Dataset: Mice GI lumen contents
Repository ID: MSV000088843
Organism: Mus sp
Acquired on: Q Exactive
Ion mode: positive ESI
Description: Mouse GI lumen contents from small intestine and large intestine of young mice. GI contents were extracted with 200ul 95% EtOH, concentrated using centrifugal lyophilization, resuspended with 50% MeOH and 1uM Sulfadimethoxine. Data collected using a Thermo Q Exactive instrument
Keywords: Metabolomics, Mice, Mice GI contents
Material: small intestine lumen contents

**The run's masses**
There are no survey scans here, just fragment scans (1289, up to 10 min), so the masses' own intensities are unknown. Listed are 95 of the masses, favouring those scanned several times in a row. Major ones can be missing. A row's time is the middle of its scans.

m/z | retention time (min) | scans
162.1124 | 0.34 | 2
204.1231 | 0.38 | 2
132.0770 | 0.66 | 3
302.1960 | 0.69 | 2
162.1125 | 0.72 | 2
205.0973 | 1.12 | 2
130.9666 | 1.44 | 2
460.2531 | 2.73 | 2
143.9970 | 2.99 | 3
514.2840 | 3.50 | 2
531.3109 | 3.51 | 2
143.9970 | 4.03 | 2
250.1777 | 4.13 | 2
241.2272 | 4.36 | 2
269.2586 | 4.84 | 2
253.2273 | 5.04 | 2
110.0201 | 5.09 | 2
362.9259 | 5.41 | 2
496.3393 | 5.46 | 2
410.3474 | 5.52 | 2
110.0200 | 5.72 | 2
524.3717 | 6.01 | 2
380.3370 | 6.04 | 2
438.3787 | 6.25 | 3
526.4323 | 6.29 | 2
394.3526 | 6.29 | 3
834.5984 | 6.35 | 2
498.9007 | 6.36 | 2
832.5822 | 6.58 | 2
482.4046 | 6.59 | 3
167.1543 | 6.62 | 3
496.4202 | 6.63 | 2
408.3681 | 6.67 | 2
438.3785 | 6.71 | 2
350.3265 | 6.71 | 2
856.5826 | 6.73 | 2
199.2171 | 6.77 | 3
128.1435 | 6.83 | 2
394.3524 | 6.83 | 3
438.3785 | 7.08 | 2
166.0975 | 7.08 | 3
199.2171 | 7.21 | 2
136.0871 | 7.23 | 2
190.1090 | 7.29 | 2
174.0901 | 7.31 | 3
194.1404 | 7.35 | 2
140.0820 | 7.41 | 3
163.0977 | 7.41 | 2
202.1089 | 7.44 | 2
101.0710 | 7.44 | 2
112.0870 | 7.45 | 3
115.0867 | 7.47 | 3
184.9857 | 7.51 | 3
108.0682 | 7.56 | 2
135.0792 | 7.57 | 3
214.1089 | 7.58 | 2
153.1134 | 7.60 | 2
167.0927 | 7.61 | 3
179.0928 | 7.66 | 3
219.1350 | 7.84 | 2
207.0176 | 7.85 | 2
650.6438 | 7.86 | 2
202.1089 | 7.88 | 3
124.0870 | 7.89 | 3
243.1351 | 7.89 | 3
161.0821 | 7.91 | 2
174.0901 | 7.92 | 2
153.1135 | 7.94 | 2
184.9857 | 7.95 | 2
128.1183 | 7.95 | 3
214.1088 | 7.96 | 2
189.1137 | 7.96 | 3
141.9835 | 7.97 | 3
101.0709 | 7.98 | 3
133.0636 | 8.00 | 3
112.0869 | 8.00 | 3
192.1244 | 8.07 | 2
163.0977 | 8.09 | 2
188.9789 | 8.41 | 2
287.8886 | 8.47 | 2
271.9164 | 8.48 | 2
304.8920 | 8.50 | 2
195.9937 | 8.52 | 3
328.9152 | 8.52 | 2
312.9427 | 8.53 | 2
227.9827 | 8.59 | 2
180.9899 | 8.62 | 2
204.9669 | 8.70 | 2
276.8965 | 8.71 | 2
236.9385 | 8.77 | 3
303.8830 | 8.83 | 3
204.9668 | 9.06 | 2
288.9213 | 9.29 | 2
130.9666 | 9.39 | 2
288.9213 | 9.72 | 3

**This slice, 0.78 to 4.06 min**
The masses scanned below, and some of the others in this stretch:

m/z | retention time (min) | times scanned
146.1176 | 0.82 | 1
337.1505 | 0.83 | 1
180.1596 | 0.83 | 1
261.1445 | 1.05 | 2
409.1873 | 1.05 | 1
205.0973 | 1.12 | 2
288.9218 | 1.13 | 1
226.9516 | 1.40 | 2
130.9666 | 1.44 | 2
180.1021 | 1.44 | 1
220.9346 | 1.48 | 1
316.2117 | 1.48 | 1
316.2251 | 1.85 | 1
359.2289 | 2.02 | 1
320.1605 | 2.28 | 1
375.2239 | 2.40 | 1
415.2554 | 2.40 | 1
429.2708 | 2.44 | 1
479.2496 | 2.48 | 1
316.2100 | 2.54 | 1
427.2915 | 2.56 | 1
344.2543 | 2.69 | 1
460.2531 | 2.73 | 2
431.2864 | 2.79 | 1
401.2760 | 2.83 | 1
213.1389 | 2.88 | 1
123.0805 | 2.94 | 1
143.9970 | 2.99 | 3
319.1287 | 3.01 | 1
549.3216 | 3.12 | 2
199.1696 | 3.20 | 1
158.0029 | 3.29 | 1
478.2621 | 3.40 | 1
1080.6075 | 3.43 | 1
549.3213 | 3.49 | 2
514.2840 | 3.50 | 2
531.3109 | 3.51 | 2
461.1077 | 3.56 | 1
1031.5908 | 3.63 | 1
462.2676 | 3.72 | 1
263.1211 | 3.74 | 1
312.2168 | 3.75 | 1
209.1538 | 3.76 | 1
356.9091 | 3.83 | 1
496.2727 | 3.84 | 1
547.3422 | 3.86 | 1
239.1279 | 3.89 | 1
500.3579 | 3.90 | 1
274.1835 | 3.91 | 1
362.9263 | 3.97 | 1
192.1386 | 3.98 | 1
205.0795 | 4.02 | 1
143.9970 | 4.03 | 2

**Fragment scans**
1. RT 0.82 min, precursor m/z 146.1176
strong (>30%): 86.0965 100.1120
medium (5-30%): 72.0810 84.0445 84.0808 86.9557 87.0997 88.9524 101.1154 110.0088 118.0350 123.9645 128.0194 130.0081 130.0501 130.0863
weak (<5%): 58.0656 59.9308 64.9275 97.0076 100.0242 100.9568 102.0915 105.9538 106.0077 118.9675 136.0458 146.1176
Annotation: Ion formula C7H16NO2+; adduct and structure open. A better scan would help confirm this. (p = 0.98).
Annotated peaks: 72.0810 = C4H10N+; 84.0445 = C4H6NO+; 84.0808 = C5H10N+; 86.0965 = C5H12N+; 100.1120 = C6H14N+; 130.0863 = C6H12NO2+; 146.1176 = C7H16NO2+ (precursor)

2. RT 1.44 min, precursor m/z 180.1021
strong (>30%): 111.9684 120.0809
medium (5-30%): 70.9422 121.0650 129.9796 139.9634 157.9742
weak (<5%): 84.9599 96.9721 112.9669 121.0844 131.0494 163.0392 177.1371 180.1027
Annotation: [M+H]+ of C10H13NO2: Methyl l-phenylalaninate, COC(=O)C(N)Cc1ccccc1. Some main peaks are unassigned, so the spectrum may be mixed.

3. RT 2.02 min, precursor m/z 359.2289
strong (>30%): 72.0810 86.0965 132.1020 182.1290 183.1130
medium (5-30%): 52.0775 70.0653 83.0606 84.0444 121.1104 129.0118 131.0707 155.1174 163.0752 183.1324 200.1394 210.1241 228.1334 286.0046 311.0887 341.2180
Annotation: [M+H]+ of C16H30N4O5; a weak lead is Gln-Val-Leu, CC(C)CC(NC(=O)C(NC(=O)C(N)CCC(N)=O)C(C)C)C(=O)O or something close to it. (p = 0.51).
Ranked candidates for C16H30N4O5 [M+H]+: Gln-Val-Leu, CC(C)CC(NC(=O)C(NC(=O)C(N)CCC(N)=O)C(C)C)C(=O)O: 33%; Gln-Val-Ile, CCC(C)C(NC(=O)C(NC(=O)C(N)CCC(N)=O)C(C)C)C(=O)O: 12%; other: 55%
Annotated peaks: 70.0653 = C4H8N+; 72.0810 = C4H10N+; 83.0606 = C4H7N2+; 84.0444 = C4H6NO+; 86.0965 = C5H12N+; 131.0707 = C6H11O3+; 132.1020 = C6H14NO2+; 155.1174 = C8H15N2O+; 163.0752 = C10H11O2+; 182.1290 = C9H16N3O+; 183.1130 = C9H15N2O2+; 200.1394 = C9H18N3O2+; 210.1241 = C10H16N3O2+; 228.1334 = C10H18N3O3+; 341.2180 = C16H29N4O4+

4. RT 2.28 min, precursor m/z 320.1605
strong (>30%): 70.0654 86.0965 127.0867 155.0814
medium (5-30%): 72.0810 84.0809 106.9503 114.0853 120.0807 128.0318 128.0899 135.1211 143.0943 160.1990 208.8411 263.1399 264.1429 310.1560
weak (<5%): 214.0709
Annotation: [M+H]+ of C16H21N3O4; a weak lead is Gly-Phe-Pro, NCC(=O)NC(Cc1ccccc1)C(=O)N1CCCC1C(=O)O or something close to it. (p = 0.51).
Ranked candidates for C16H21N3O4 [M+H]+: Gly-Phe-Pro, NCC(=O)NC(Cc1ccccc1)C(=O)N1CCCC1C(=O)O: 34%; Gly-Pro-Phe, NCC(=O)N1CCCC1C(=O)NC(Cc1ccccc1)C(=O)O: 15%; other: 51%
Annotated peaks: 70.0654 = C4H8N+; 72.0810 = C4H10N+; 84.0809 = C5H10N+; 86.0965 = C5H12N+; 120.0807 = C8H10N+; 127.0867 = C6H11N2O+; 155.0814 = C7H11N2O2+; 263.1399 = C14H19N2O3+

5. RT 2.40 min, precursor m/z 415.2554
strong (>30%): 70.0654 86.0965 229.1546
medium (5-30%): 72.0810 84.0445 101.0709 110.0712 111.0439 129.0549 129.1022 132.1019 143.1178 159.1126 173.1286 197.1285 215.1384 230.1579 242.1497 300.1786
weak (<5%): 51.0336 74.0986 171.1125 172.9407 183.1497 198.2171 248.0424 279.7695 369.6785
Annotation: [M+H]+ of C19H34N4O6; a weak lead is CCC(C)C(NC(=O)C1CCCN1C(=O)C(NC(=O)C(N)CO)C(C)C)C(=O)O or something close to it. (p = 0.52).
Ranked candidates for C19H34N4O6 [M+H]+: CCC(C)C(NC(=O)C1CCCN1C(=O)C(NC(=O)C(N)CO)C(C)C)C(=O)O: 17%; CCC(C)C(NC(=O)C1CCCN1C(=O)C(CO)NC(=O)C(N)C(C)C)C(=O)O (in silico): 4%; other: 79%
Annotated peaks: 70.0654 = C4H8N+; 72.0810 = C4H10N+; 84.0445 = C4H6NO+; 86.0965 = C5H12N+; 101.0709 = C4H9N2O+; 110.0712 = C5H8N3+; 111.0439 = C6H7O2+; 129.0549 = C6H9O3+; 129.1022 = C6H13N2O+; 132.1019 = C6H14NO2+; 143.1178 = C7H15N2O+; 159.1126 = C7H15N2O2+; 171.1125 = C8H15N2O2+; 173.1286 = C8H17N2O2+; 183.1497 = C10H19N2O+; 197.1285 = C10H17N2O2+; 215.1384 = C10H19N2O3+; 229.1546 = C11H21N2O3+; 242.1497 = C11H20N3O3+

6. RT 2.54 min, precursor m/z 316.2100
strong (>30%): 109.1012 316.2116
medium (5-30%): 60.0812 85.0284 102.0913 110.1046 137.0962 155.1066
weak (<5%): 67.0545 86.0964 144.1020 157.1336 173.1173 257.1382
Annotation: Fragments with one fitting formula: 155.1066 C9H15O2+, 109.1012 C8H13+, 102.0913 C5H12NO+, 85.0284 C4H5O2+, 60.0812 C3H10N+. Possible markers: 85.0284 (the acylcarnitine marker).

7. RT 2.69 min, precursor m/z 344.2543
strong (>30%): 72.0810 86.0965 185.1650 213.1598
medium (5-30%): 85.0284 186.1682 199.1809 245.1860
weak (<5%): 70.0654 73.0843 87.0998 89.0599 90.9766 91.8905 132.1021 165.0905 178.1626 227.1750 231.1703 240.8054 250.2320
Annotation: Ion C17H34N3O4+, likely [M+H]+ of C17H33N3O4; structure open. (p = 0.99). Likely class: Polypeptides.
Ranked candidates for C17H33N3O4 [M+H]+: Val-Ile-Ile, CCC(C)C(NC(=O)C(NC(=O)C(N)C(C)C)C(C)CC)C(=O)O: 6%; Val-Ile-Leu, CCC(C)C(NC(=O)C(N)C(C)C)C(=O)NC(CC(C)C)C(=O)O: 4%; Val-Leu-Ile, CCC(C)C(NC(=O)C(CC(C)C)NC(=O)C(N)C(C)C)C(=O)O: 3%; other: 87%
Annotated peaks: 72.0810 = C4H10N+; 85.0284 = C4H5O2+; 86.0965 = C5H12N+; 132.1021 = C6H14NO2+; 185.1650 = C10H21N2O+; 199.1809 = C11H23N2O+; 213.1598 = C11H21N2O2+; 231.1703 = C11H23N2O3+; 245.1860 = C12H25N2O3+

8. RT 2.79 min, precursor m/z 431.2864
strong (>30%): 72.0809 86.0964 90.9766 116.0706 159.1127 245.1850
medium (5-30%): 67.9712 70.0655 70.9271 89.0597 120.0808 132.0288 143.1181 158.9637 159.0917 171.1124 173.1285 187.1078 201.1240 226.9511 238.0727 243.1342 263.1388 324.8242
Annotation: Best ion formula, uncertain: C20H39N4O6+. (p = 0.58).
Annotated peaks: 70.0655 = C4H8N+; 72.0809 = C4H10N+; 86.0964 = C5H12N+; 89.0597 = C4H9O2+; 116.0706 = C5H10NO2+; 120.0808 = C8H10N+; 132.0288 = C4H6NO4+; 143.1181 = C7H15N2O+; 159.0917 = C10H11N2+; 159.1127 = C7H15N2O2+; 171.1124 = C8H15N2O2+; 173.1285 = C8H17N2O2+; 187.1078 = C8H15N2O3+; 201.1240 = C9H17N2O3+; 243.1342 = C11H19N2O4+

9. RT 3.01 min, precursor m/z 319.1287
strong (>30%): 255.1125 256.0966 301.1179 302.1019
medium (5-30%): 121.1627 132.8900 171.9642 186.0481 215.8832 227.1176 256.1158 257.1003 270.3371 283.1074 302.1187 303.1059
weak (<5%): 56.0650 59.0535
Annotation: Ion C16H19N2O5+, likely [M+H]+ of C16H18N2O5; structure open. (p = 0.87).
Ranked candidates for C16H18N2O5 [M+H]+: C=CC1=C(C)C(=O)NC1=CC1(O)NC(=O)C(CCC(=O)O)=C1C: 16%; C=CC1=C(C)C(=O)NC1(O)C=C1NC(=O)C(CCC(=O)O)=C1C: 15%; C=CC1=C(C)C(O)(C=C2NC(=O)C(CCC(=O)O)=C2C)NC1=O: 12%; C=CC1=C(C)C(=CC2(O)NC(=O)C(CCC(=O)O)=C2C)NC1=O: 12%; other: 45%
Annotated peaks: 227.1176 = C14H15N2O+; 255.1125 = C15H15N2O2+; 256.0966 = C15H14NO3+; 283.1074 = C16H15N2O3+; 301.1179 = C16H17N2O4+; 302.1019 = C16H16NO5+

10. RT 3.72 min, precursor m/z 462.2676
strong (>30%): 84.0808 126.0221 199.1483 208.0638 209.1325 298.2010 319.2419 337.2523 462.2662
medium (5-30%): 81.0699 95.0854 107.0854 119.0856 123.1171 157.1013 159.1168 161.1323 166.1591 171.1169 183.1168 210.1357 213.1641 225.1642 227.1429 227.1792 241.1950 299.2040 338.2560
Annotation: Best ion formula, uncertain: C26H40NO4S+. (p = 0.64).
Annotated peaks: 81.0699 = C6H9+; 84.0808 = C5H10N+; 95.0854 = C7H11+; 107.0854 = C8H11+; 119.0856 = C9H11+; 123.1171 = C9H15+; 126.0221 = C2H8NO3S+; 157.1013 = C12H13+; 159.1168 = C12H15+; 161.1323 = C12H17+; 166.1591 = C11H20N+; 171.1169 = C13H15+; 183.1168 = C14H15+; 199.1483 = C15H19+; 208.0638 = C7H14NO4S+; 209.1325 = C16H17+; 213.1641 = C16H21+; 225.1642 = C17H21+; 227.1429 = C16H19O+; 227.1792 = C17H23+; 241.1950 = C18H25+; 298.2010 = C16H28NO4+; 319.2419 = C24H31+; 337.2523 = C24H33O+; 462.2662 = C26H40NO4S+ (precursor)

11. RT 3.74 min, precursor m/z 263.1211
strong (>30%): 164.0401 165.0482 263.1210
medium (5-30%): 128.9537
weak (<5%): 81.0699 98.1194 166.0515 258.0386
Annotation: Formula C14H18N2OS ([M+H]+), rings plus double bonds: 7. No structure assigned.
Annotated peaks: 81.0699 = C6H9+; 164.0401 = C8H8N2S+•; 165.0482 = C8H9N2S+; 263.1210 = C14H19N2OS+ (precursor)

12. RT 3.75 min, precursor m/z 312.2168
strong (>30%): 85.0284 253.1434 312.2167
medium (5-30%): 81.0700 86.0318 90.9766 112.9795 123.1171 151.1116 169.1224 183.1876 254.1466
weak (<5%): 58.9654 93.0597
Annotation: Ion formula C17H30NO4+; adduct and structure open. (p = 1.00). Likely class: Fatty Acyls.
Annotated peaks: 81.0700 = C6H9+; 85.0284 = C4H5O2+; 123.1171 = C9H15+; 151.1116 = C10H15O+; 169.1224 = C10H17O2+; 253.1434 = C14H21O4+; 312.2167 = C17H30NO4+ (precursor)

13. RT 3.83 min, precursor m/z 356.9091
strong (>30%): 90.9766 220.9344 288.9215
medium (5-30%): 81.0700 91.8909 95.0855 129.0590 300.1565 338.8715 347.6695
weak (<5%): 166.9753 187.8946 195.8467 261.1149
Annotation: Fragments with one fitting formula: 95.0855 C7H11+, 81.0700 C6H9+.

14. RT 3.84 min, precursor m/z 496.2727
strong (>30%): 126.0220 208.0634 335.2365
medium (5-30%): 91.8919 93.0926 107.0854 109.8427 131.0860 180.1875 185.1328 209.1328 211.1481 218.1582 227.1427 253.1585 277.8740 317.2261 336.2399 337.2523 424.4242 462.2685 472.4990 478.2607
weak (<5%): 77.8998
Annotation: Ion formula C26H42NO6S+; adduct and structure open. (p = 0.97). Likely class: Steroids and steroid derivatives.
Ranked candidates: 7-oxo-taurodeoxycholate, CC(CCC(=O)NCCS(=O)(=O)O)C1CCC2C3C(=O)CC4CC(O)CCC4(C)C3CC(O)C12C as [M+H-H2O]+: 12%; CC(CCC(=O)NCCS(=O)(=O)O)C1CC=C2C3=CCC4CC(O)CCC4(C)C3CC(O)C21C as [M+H]+ (in silico): 6%; other: 82%
Annotated peaks: 107.0854 = C8H11+; 126.0220 = C2H8NO3S+; 131.0860 = C10H11+; 185.1328 = C14H17+; 208.0634 = C7H14NO4S+; 209.1328 = C16H17+; 211.1481 = C16H19+; 218.1582 = C11H24NOS+; 227.1427 = C16H19O+; 253.1585 = C18H21O+; 317.2261 = C24H29+; 335.2365 = C24H31O+; 337.2523 = C24H33O+; 478.2607 = C26H40NO5S+

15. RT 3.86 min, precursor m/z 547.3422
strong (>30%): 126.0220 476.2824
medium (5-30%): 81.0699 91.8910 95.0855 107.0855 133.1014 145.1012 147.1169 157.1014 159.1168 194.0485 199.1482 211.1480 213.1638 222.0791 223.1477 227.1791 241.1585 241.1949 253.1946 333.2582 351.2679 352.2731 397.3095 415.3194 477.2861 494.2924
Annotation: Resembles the [M+NH4]+ spectrum of Taurocholic acid (CC(CCC(=O)NCCS(=O)(=O)O)C1CCC2C3C(O)CC4CC(O)CCC4(C)C3CC(O)C12C, m/z 533.3255); the precursor differs by +CH2. That gives C27H47NO7S ([M+NH4]+). The scaffold is a hypothesis.
Annotated peaks: 81.0699 = C6H9+; 95.0855 = C7H11+; 107.0855 = C8H11+; 126.0220 = C2H8NO3S+; 133.1014 = C10H13+; 145.1012 = C11H13+; 147.1169 = C11H15+; 157.1014 = C12H13+; 159.1168 = C12H15+; 199.1482 = C15H19+; 211.1480 = C16H19+; 213.1638 = C16H21+; 222.0791 = C8H16NO4S+; 227.1791 = C17H23+; 241.1585 = C17H21O+; 241.1949 = C18H25+; 476.2824 = C27H42NO4S+; 494.2924 = C27H44NO5S+

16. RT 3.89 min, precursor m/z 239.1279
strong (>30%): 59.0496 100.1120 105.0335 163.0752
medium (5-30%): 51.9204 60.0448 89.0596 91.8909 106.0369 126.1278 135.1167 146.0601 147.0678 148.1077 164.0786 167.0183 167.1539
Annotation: Ion C13H19O4+, likely [M+H]+ of C13H18O4; structure open. (p = 0.96). Likely class: Benzene and substituted derivatives.
Ranked candidates for C13H18O4 [M+H]+: 1-(1-hydroxypropan-2-yloxy)propan-2-yl benzoate, CC(CO)OCC(C)OC(=O)c1ccccc1: 5%; 3-(3-hydroxypropoxy)propyl benzoate, O=C(OCCCOCCCO)c1ccccc1: 4%; 1-(2-hydroxypropoxy)propan-2-yl benzoate, CC(O)COCC(C)OC(=O)c1ccccc1: 3%; other: 88%
Annotated peaks: 59.0496 = C3H7O+; 89.0596 = C4H9O2+; 105.0335 = C7H5O+; 135.1167 = C10H15+; 163.0752 = C10H11O2+

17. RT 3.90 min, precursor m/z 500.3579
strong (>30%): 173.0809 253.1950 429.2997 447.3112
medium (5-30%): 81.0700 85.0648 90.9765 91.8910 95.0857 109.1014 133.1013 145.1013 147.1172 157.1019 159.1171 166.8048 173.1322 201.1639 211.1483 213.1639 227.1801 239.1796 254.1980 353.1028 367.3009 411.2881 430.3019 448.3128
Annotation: Ion C27H50NO7+, likely [M+NH4]+ of C27H46O7; structure open. (p = 0.94). Likely class: Steroids and steroid derivatives.
Ranked candidates for C27H46O7 [M+NH4]+: CC(CCC(O)C(CO)C(=O)O)C1CCC2C3C(O)CC4CC(O)CCC4(C)C3CC(O)C12C (in silico): 8%; CC(CCC(O)C(C)C(=O)O)C1CCC2C3C(O)CC4CC(O)CC(O)C4(C)C3CC(O)C12C: 3%; other: 89%
Annotated peaks: 81.0700 = C6H9+; 85.0648 = C5H9O+; 95.0857 = C7H11+; 109.1014 = C8H13+; 133.1013 = C10H13+; 145.1013 = C11H13+; 147.1172 = C11H15+; 157.1019 = C12H13+; 159.1171 = C12H15+; 173.0809 = C8H13O4+; 173.1322 = C13H17+; 201.1639 = C15H21+; 211.1483 = C16H19+; 213.1639 = C16H21+; 227.1801 = C17H23+; 239.1796 = C18H23+; 253.1950 = C19H25+; 367.3009 = C26H39O+; 411.2881 = C27H39O3+; 429.2997 = C27H41O4+; 447.3112 = C27H43O5+

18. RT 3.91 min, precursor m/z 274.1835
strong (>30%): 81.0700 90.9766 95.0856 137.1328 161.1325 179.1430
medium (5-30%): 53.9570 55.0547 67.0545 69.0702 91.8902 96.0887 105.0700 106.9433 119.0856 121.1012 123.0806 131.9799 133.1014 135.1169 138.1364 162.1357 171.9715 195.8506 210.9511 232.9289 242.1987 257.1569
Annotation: Best ion formula, uncertain: C14H28NO2S+. (p = 0.65).
Annotated peaks: 55.0547 = C4H7+; 67.0545 = C5H7+; 69.0702 = C5H9+; 81.0700 = C6H9+; 95.0856 = C7H11+; 105.0700 = C8H9+; 119.0856 = C9H11+; 121.1012 = C9H13+; 123.0806 = C8H11O+; 133.1014 = C10H13+; 135.1169 = C10H15+; 137.1328 = C10H17+; 161.1325 = C12H17+; 179.1430 = C12H19O+; 257.1569 = C14H25O2S+

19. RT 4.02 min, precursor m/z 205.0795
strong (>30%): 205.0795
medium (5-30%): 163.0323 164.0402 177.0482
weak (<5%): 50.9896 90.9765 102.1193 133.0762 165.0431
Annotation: Ion formula C11H13N2S+; adduct and structure open. (p = 0.99).
Ranked candidates for C11H12N2S [M+H]+: 6-methyl-2-prop-2-enylsulfanyl-1H-benzimidazole, C=CCSc1nc2ccc(C)cc2[nH]1: 14%; 7-methyl-3,4-dihydro-2H-[1,3]thiazino[3,2-a]benzimidazole, Cc1ccc2nc3n(c2c1)CCCS3: 6%; other: 80%
Annotated peaks: 133.0762 = C8H9N2+; 163.0323 = C8H7N2S+; 164.0402 = C8H8N2S+•; 177.0482 = C9H9N2S+; 205.0795 = C11H13N2S+ (precursor)

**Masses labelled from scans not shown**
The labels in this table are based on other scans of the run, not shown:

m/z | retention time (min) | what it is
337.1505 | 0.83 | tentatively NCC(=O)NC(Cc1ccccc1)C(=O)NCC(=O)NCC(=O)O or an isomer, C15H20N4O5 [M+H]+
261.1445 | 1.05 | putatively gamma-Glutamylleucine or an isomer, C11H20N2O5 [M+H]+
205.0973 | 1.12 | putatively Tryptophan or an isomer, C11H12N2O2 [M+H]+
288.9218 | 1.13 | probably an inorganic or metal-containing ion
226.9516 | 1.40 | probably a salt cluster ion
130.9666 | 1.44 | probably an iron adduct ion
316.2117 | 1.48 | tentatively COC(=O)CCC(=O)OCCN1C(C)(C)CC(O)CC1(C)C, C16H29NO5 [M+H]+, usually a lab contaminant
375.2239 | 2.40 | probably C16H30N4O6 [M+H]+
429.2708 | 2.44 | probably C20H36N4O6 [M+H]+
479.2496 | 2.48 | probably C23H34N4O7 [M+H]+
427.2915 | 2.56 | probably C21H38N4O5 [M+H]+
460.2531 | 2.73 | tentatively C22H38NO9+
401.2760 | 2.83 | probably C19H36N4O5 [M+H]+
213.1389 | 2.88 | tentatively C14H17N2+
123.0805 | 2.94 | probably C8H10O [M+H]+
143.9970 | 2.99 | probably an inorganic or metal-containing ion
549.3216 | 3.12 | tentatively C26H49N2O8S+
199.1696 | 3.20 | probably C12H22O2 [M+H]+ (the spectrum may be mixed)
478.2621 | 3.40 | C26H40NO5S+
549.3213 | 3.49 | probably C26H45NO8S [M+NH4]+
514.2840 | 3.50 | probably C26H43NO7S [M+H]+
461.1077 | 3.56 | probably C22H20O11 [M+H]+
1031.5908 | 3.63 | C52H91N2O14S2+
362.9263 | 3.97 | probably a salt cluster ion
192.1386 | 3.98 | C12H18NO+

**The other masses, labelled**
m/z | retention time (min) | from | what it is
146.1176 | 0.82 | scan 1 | probably C7H16NO2+
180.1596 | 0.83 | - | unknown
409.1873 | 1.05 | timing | probably [2M+H]+ of the molecule that gives 205.0973 (putatively Tryptophan or an isomer)
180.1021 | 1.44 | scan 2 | likely Methyl l-phenylalaninate, C10H13NO2 [M+H]+ (the spectrum may be mixed)
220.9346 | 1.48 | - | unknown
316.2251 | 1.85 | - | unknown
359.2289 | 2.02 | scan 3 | tentatively Gln-Val-Leu or an isomer, C16H30N4O5 [M+H]+
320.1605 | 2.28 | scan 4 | tentatively Gly-Phe-Pro or an isomer, C16H21N3O4 [M+H]+
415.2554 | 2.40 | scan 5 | tentatively CCC(C)C(NC(=O)C1CCCN1C(=O)C(NC(=O)C(N)CO)C(C)C)C(=O)O or an isomer, C19H34N4O6 [M+H]+
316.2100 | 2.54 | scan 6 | unknown
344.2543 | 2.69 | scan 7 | probably C17H33N3O4 [M+H]+
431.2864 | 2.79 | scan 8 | tentatively C20H39N4O6+
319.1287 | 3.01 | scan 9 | probably C16H18N2O5 [M+H]+
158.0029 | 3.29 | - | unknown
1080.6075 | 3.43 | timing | probably [2M+NH4]+ of the molecule that gives 549.3213 (C26H45NO8S)
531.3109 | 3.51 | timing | probably [M+NH4]+ of the molecule that gives 514.2840 (C26H43NO7S)
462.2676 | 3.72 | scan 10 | tentatively C26H40NO4S+
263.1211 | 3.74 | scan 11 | probably C14H18N2OS [M+H]+
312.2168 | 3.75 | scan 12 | C17H30NO4+
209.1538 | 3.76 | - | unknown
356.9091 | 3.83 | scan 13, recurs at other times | unknown (perhaps background, or a peak's tail)
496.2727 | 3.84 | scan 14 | C26H42NO6S+
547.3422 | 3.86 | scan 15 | probably C27H47NO7S [M+NH4]+
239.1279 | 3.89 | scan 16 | probably C13H18O4 [M+H]+
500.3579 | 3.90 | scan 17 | probably C27H46O7 [M+NH4]+
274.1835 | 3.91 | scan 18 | tentatively C14H28NO2S+
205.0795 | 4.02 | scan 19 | C11H13N2S+
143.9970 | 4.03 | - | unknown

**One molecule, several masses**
- At 1.12 min, 2 masses probably come from one molecule, putatively Tryptophan or an isomer (C11H12N2O2): 205.0973 [M+H]+ and 409.1873 [2M+H]+.
- At 3.49 min, 2 masses probably come from one molecule, C26H45NO8S: 549.3213 [M+NH4]+ and 1080.6075 [2M+NH4]+.
- At 3.50 min, 2 masses probably come from one molecule, C26H43NO7S: 514.2840 [M+H]+ and 531.3109 [M+NH4]+.